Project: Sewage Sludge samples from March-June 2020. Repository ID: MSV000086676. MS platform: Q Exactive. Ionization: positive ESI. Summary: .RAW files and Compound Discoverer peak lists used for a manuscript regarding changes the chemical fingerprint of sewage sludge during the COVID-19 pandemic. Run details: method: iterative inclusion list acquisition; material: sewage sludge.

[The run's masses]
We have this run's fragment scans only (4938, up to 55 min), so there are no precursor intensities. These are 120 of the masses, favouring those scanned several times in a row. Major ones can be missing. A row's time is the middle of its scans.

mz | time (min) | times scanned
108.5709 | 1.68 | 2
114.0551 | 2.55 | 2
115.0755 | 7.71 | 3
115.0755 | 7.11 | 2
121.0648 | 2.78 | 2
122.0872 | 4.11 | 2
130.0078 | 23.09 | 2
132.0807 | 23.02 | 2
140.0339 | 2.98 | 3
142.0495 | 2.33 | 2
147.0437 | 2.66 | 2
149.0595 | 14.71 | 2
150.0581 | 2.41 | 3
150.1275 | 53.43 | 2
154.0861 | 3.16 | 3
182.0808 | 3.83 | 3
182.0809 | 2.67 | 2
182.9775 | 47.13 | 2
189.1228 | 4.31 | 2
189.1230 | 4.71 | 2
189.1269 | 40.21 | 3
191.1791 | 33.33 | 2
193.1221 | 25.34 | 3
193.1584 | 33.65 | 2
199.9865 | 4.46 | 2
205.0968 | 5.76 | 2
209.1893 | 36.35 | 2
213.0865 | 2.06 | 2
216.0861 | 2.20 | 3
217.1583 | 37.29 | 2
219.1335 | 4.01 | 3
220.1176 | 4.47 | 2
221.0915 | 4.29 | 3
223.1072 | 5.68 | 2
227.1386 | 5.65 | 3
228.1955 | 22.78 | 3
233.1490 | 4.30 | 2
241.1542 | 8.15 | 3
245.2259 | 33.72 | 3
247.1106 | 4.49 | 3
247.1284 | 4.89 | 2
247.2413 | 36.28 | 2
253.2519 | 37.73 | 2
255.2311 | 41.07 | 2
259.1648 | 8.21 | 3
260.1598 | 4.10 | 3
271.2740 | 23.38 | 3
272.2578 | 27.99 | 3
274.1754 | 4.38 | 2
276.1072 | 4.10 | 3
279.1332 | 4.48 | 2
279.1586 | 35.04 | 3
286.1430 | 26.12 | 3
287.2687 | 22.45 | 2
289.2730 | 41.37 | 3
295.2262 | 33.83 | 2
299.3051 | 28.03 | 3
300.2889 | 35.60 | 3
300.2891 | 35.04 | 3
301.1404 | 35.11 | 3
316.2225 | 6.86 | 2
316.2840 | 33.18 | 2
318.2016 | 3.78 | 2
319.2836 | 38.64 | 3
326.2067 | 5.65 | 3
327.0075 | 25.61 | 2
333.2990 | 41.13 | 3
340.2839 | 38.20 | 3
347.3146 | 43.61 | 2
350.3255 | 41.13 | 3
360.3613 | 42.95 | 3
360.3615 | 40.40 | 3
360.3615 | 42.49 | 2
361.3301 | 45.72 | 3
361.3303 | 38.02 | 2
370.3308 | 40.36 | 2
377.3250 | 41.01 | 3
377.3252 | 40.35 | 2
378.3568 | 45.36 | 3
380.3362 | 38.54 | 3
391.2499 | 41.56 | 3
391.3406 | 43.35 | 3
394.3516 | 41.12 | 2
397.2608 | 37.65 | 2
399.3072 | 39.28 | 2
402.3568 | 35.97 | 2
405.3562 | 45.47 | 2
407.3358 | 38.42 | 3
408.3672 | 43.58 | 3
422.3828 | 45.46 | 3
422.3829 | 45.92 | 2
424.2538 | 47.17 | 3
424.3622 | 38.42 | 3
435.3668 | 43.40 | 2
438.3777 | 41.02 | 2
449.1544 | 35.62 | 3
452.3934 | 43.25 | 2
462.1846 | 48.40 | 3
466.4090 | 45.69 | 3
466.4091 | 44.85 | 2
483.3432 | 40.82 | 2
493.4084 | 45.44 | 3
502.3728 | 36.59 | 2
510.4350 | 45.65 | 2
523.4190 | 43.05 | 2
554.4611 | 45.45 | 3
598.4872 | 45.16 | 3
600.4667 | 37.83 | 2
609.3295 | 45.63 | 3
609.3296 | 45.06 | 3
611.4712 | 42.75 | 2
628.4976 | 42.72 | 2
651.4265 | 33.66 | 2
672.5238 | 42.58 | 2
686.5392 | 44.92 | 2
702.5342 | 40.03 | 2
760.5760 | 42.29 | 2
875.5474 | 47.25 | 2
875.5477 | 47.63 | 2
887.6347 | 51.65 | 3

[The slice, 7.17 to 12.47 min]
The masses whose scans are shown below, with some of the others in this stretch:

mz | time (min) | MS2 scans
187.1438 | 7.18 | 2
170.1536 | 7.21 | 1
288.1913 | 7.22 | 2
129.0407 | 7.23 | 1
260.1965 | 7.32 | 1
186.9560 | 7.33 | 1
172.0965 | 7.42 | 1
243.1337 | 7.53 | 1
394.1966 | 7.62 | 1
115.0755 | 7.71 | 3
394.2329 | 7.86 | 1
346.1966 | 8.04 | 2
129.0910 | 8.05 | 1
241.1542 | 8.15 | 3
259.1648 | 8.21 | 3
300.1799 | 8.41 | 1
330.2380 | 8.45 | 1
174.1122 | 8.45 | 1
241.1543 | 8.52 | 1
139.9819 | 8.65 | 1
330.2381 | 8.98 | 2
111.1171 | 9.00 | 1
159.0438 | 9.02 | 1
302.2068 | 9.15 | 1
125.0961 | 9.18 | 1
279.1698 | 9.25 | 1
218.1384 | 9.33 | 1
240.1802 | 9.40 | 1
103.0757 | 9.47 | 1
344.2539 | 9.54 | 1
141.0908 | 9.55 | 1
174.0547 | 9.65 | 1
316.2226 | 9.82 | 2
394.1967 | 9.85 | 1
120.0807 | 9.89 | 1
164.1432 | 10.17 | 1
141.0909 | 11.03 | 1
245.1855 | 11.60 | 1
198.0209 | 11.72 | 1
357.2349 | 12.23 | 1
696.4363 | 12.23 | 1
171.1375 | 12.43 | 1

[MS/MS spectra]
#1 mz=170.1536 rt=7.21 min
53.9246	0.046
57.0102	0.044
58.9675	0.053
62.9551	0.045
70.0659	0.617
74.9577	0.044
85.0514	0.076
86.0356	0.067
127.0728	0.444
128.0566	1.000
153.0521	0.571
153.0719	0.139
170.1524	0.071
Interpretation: C10H20NO+; most likely C10H19NO as [M+H]+. No structure assigned. Much of the strong signal is not assigned to this ion.

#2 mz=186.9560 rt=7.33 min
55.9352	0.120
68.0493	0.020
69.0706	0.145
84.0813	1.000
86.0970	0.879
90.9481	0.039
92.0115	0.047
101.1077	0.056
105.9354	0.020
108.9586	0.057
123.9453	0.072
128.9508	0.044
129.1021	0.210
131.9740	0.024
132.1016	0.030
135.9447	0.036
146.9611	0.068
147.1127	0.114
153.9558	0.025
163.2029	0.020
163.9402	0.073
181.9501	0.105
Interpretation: Reads as inorganic or metal-containing ion. Confidence 0.80.

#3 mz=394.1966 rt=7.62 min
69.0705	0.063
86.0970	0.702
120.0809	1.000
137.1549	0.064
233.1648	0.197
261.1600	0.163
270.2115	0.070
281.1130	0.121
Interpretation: Tentatively Ile-Phe-Asp, CCC(C)C(N)C(=O)NC(Cc1ccccc1)C(=O)NC(CC(=O)O)C(=O)O or a related isomer (C19H27N3O6, [M+H]+). Confidence 0.51. Likely class: Carboxylic acids and derivatives.
Peak formulas, by exact mass:
  281.1130 C13H17N2O5+
  261.1600 C15H21N2O2+
  233.1648 C14H21N2O+
  120.0809 C8H10N+
  86.0970 C5H12N+
  69.0705 C5H9+

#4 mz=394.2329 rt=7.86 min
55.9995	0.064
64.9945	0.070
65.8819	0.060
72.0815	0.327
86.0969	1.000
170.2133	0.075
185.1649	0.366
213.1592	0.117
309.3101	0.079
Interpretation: Tentatively Leu-Val-Tyr, CC(C)CC(N)C(=O)NC(C(=O)NC(Cc1ccc(O)cc1)C(=O)O)C(C)C or a related isomer (C20H31N3O5, [M+H]+). Confidence 0.52. Likely class: Polypeptides.
Peak formulas, by exact mass:
  185.1649 C10H21N2O+
  86.0969 C5H12N+
  72.0815 C4H10N+
Possible structures for C20H31N3O5 [M+H]+ (probability):
  Leu-Val-Tyr, CC(C)CC(N)C(=O)NC(C(=O)NC(Cc1ccc(O)cc1)C(=O)O)C(C)C, p=0.41
  Ile-Val-Tyr, CCC(C)C(N)C(=O)NC(C(=O)NC(Cc1ccc(O)cc1)C(=O)O)C(C)C, p=0.12
  other, p=0.47

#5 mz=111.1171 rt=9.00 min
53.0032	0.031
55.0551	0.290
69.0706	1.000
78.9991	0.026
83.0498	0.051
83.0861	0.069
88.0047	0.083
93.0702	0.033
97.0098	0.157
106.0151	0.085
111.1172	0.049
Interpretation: The ion is C8H15+. Confidence 0.99.
Peak formulas, by exact mass:
  111.1172 precursor
  83.0861 C6H11+ (loss of C2H4)
  69.0706 C5H9+ (loss of C3H6)
  55.0551 C4H7+ (loss of C4H8)

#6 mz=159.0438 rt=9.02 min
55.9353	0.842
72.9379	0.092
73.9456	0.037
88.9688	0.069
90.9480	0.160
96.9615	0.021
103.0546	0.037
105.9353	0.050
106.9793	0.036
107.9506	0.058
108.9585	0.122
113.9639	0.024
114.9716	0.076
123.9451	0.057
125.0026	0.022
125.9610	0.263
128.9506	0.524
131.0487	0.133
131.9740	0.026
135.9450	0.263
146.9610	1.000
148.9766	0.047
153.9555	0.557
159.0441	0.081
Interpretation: Best ion formula, uncertain: C10H7O2+. This spectrum alone may not be enough to confirm it. Much of the strong signal is not assigned to this ion.

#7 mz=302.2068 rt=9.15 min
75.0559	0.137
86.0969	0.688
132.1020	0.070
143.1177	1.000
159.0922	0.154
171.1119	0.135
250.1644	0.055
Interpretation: C14H28N3O4+; most likely C14H27N3O4 as [M+H]+. No structure assigned. Confidence 0.98.
Peak formulas, by exact mass:
  159.0922 C10H11N2+
  143.1177 C7H15N2O+
  132.1020 C6H14NO2+
  86.0969 C5H12N+
  75.0559 C2H7N2O+
Possible structures for C14H27N3O4 [M+H]+ (probability):
  Gly-Ile-Ile, CCC(C)C(NC(=O)C(NC(=O)CN)C(C)CC)C(=O)O, p=0.17
  Gly-Leu-Ile, CCC(C)C(NC(=O)C(CC(C)C)NC(=O)CN)C(=O)O, p=0.05
  Gly-Ile-Leu, CCC(C)C(NC(=O)CN)C(=O)NC(CC(C)C)C(=O)O, p=0.04
  other, p=0.74

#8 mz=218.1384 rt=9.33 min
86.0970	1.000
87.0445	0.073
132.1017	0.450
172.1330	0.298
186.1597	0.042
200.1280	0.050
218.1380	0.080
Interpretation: The ion is C10H20NO4+. Confidence 1.00. Likely class: Carboxylic acids and derivatives.
Peak formulas, by exact mass:
  218.1380 precursor
  200.1280 C10H18NO3+ (loss of H2O)
  172.1330 C9H18NO2+ (loss of CH2O2)
  132.1017 C6H14NO2+ (loss of C4H6O2)
  87.0445 C4H7O2+
  86.0970 C5H12N+

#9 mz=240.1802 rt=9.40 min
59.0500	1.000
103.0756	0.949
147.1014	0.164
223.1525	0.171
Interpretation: Tetraglyme, COCCOCCOCCOCCOC; C10H22O5, [M+NH4]+. No standard was run. Confidence 0.99. Likely class: Organooxygen compounds.
Peak formulas, by exact mass:
  147.1014 C7H15O3+
  103.0756 C5H11O2+
  59.0500 C3H7O+
Possible structures for C10H22O5 [M+NH4]+ (probability):
  Tetraglyme, COCCOCCOCCOCCOC, p=0.99
  other, p=0.01

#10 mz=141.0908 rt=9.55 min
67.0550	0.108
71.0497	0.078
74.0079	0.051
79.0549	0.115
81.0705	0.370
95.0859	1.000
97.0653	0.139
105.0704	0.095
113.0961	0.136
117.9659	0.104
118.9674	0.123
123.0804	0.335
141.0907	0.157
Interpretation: The ion is C8H13O2+. Confidence 1.00.
Peak formulas, by exact mass:
  141.0907 precursor
  123.0804 C8H11O+ (loss of H2O)
  113.0961 C7H13O+ (loss of CO)
  105.0704 C8H9+ (loss of 2 H2O)
  97.0653 C6H9O+ (loss of C2H4O)
  95.0859 C7H11+ (loss of CH2O2)
  81.0705 C6H9+ (loss of C2H4O2)
  79.0549 C6H7+ (loss of C2H6O2)
  71.0497 C4H7O+ (loss of C4H6O)
  67.0550 C5H7+ (loss of C3H6O2)

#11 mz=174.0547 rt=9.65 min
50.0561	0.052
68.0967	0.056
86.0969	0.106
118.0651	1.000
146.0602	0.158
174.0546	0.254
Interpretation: The ion is C10H8NO2+. Confidence 0.98.
Peak formulas, by exact mass:
  174.0546 precursor
  146.0602 C9H8NO+ (loss of CO)
  118.0651 C8H8N+ (loss of C2O2)

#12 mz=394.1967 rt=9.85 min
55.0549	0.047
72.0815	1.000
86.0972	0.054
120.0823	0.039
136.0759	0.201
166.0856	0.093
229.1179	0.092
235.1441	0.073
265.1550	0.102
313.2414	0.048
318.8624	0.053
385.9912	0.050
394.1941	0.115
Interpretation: C19H28N3O6+; most likely C19H27N3O6 as [M+H]+. No structure assigned. Confidence 0.98.
Peak formulas, by exact mass:
  394.1941 precursor
  265.1550 C14H21N2O3+
  235.1441 C13H19N2O2+
  229.1179 C10H17N2O4+
  136.0759 C8H10NO+
  86.0972 C5H12N+
  72.0815 C4H10N+
  55.0549 C4H7+
Possible structures for C19H27N3O6 [M+H]+ (probability):
  Glu-Val-Phe, CC(C)C(NC(=O)C(N)CCC(=O)O)C(=O)NC(Cc1ccccc1)C(=O)O, p=0.10
  CC(C)C(NC(=O)CCC(N)C(=O)O)C(=O)NC(Cc1ccccc1)C(=O)O (in silico), p=0.10
  Val-Phe-Glu, CC(C)C(N)C(=O)NC(Cc1ccccc1)C(=O)NC(CCC(=O)O)C(=O)O, p=0.04
  Val-Glu-Phe, CC(C)C(N)C(=O)NC(CCC(=O)O)C(=O)NC(Cc1ccccc1)C(=O)O, p=0.04
  other, p=0.72

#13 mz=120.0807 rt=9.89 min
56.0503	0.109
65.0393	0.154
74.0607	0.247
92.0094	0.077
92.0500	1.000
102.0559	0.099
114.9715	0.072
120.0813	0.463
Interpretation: The ion is C8H10N+. May be an in-source fragment. Confidence 0.94.
Peak formulas, by exact mass:
  120.0813 precursor
  92.0500 C6H6N+ (loss of C2H4)
  65.0393 C5H5+ (loss of C3H5N)
  56.0503 C3H6N+ (loss of C5H4)

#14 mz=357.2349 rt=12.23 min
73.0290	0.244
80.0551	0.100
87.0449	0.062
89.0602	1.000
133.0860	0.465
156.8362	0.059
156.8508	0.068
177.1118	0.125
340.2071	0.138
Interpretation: Small ions: 133.0860 C6H13O3+, 89.0602 C4H9O2+, 73.0290 C3H5O2+. Often a marker: 133.0860 (polyethylene glycol unit), 89.0602 (polyethylene glycol unit); isomers are possible. No confident formula. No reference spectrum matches.

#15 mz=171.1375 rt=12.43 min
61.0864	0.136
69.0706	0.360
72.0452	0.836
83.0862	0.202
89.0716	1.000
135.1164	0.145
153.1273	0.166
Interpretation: C10H19O2+; most likely C10H18O2 as [M+H]+. No structure assigned.

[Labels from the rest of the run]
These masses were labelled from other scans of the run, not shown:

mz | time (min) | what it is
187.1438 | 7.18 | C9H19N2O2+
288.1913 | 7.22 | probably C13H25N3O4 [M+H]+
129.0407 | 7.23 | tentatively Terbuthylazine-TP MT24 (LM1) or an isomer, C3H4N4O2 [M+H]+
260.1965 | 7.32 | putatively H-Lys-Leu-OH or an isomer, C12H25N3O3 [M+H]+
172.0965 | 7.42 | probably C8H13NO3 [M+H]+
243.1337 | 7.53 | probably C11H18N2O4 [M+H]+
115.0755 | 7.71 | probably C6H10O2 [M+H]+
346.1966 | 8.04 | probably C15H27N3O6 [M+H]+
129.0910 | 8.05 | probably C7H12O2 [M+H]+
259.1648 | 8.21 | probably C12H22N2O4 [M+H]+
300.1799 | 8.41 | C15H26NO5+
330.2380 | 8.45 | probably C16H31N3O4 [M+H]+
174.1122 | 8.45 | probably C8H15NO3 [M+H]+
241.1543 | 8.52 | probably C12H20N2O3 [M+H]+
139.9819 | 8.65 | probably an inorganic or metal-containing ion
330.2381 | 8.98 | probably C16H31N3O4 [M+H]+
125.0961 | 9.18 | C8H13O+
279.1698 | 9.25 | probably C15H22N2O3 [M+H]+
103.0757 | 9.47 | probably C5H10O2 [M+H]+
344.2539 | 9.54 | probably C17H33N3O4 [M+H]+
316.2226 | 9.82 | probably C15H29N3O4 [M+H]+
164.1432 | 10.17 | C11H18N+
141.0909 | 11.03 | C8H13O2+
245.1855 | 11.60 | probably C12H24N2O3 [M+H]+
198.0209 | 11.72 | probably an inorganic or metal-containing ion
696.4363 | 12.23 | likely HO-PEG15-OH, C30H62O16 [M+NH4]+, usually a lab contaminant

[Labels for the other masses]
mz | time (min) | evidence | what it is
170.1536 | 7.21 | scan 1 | probably C10H19NO [M+H]+ (the spectrum may be mixed)
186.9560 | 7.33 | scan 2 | probably an inorganic or metal-containing ion
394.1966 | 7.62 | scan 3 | tentatively Ile-Phe-Asp or an isomer, C19H27N3O6 [M+H]+
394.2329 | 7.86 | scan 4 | tentatively Leu-Val-Tyr or an isomer, C20H31N3O5 [M+H]+
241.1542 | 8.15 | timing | probably [M+H-H2O]+ of the molecule that gives 259.1648 (C12H22N2O4)
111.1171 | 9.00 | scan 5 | C8H15+
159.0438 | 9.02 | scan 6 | tentatively C10H7O2+ (the spectrum may be mixed)
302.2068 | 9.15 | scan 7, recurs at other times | probably C14H27N3O4 [M+H]+ (perhaps background, or a peak's tail)
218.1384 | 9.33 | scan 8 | C10H20NO4+
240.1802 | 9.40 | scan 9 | Tetraglyme, C10H22O5 [M+NH4]+, usually a lab contaminant
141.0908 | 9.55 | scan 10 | C8H13O2+
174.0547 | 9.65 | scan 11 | C10H8NO2+
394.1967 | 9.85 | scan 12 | probably C19H27N3O6 [M+H]+
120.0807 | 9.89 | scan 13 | C8H10N+
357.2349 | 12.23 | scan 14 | not assigned
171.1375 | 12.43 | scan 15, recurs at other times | probably C10H18O2 [M+H]+ (perhaps background, or a peak's tail)

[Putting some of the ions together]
- At 8.21 min, 2 masses probably come from one molecule, C12H22N2O4: 259.1648 [M+H]+ and 241.1542 [M+H-H2O]+.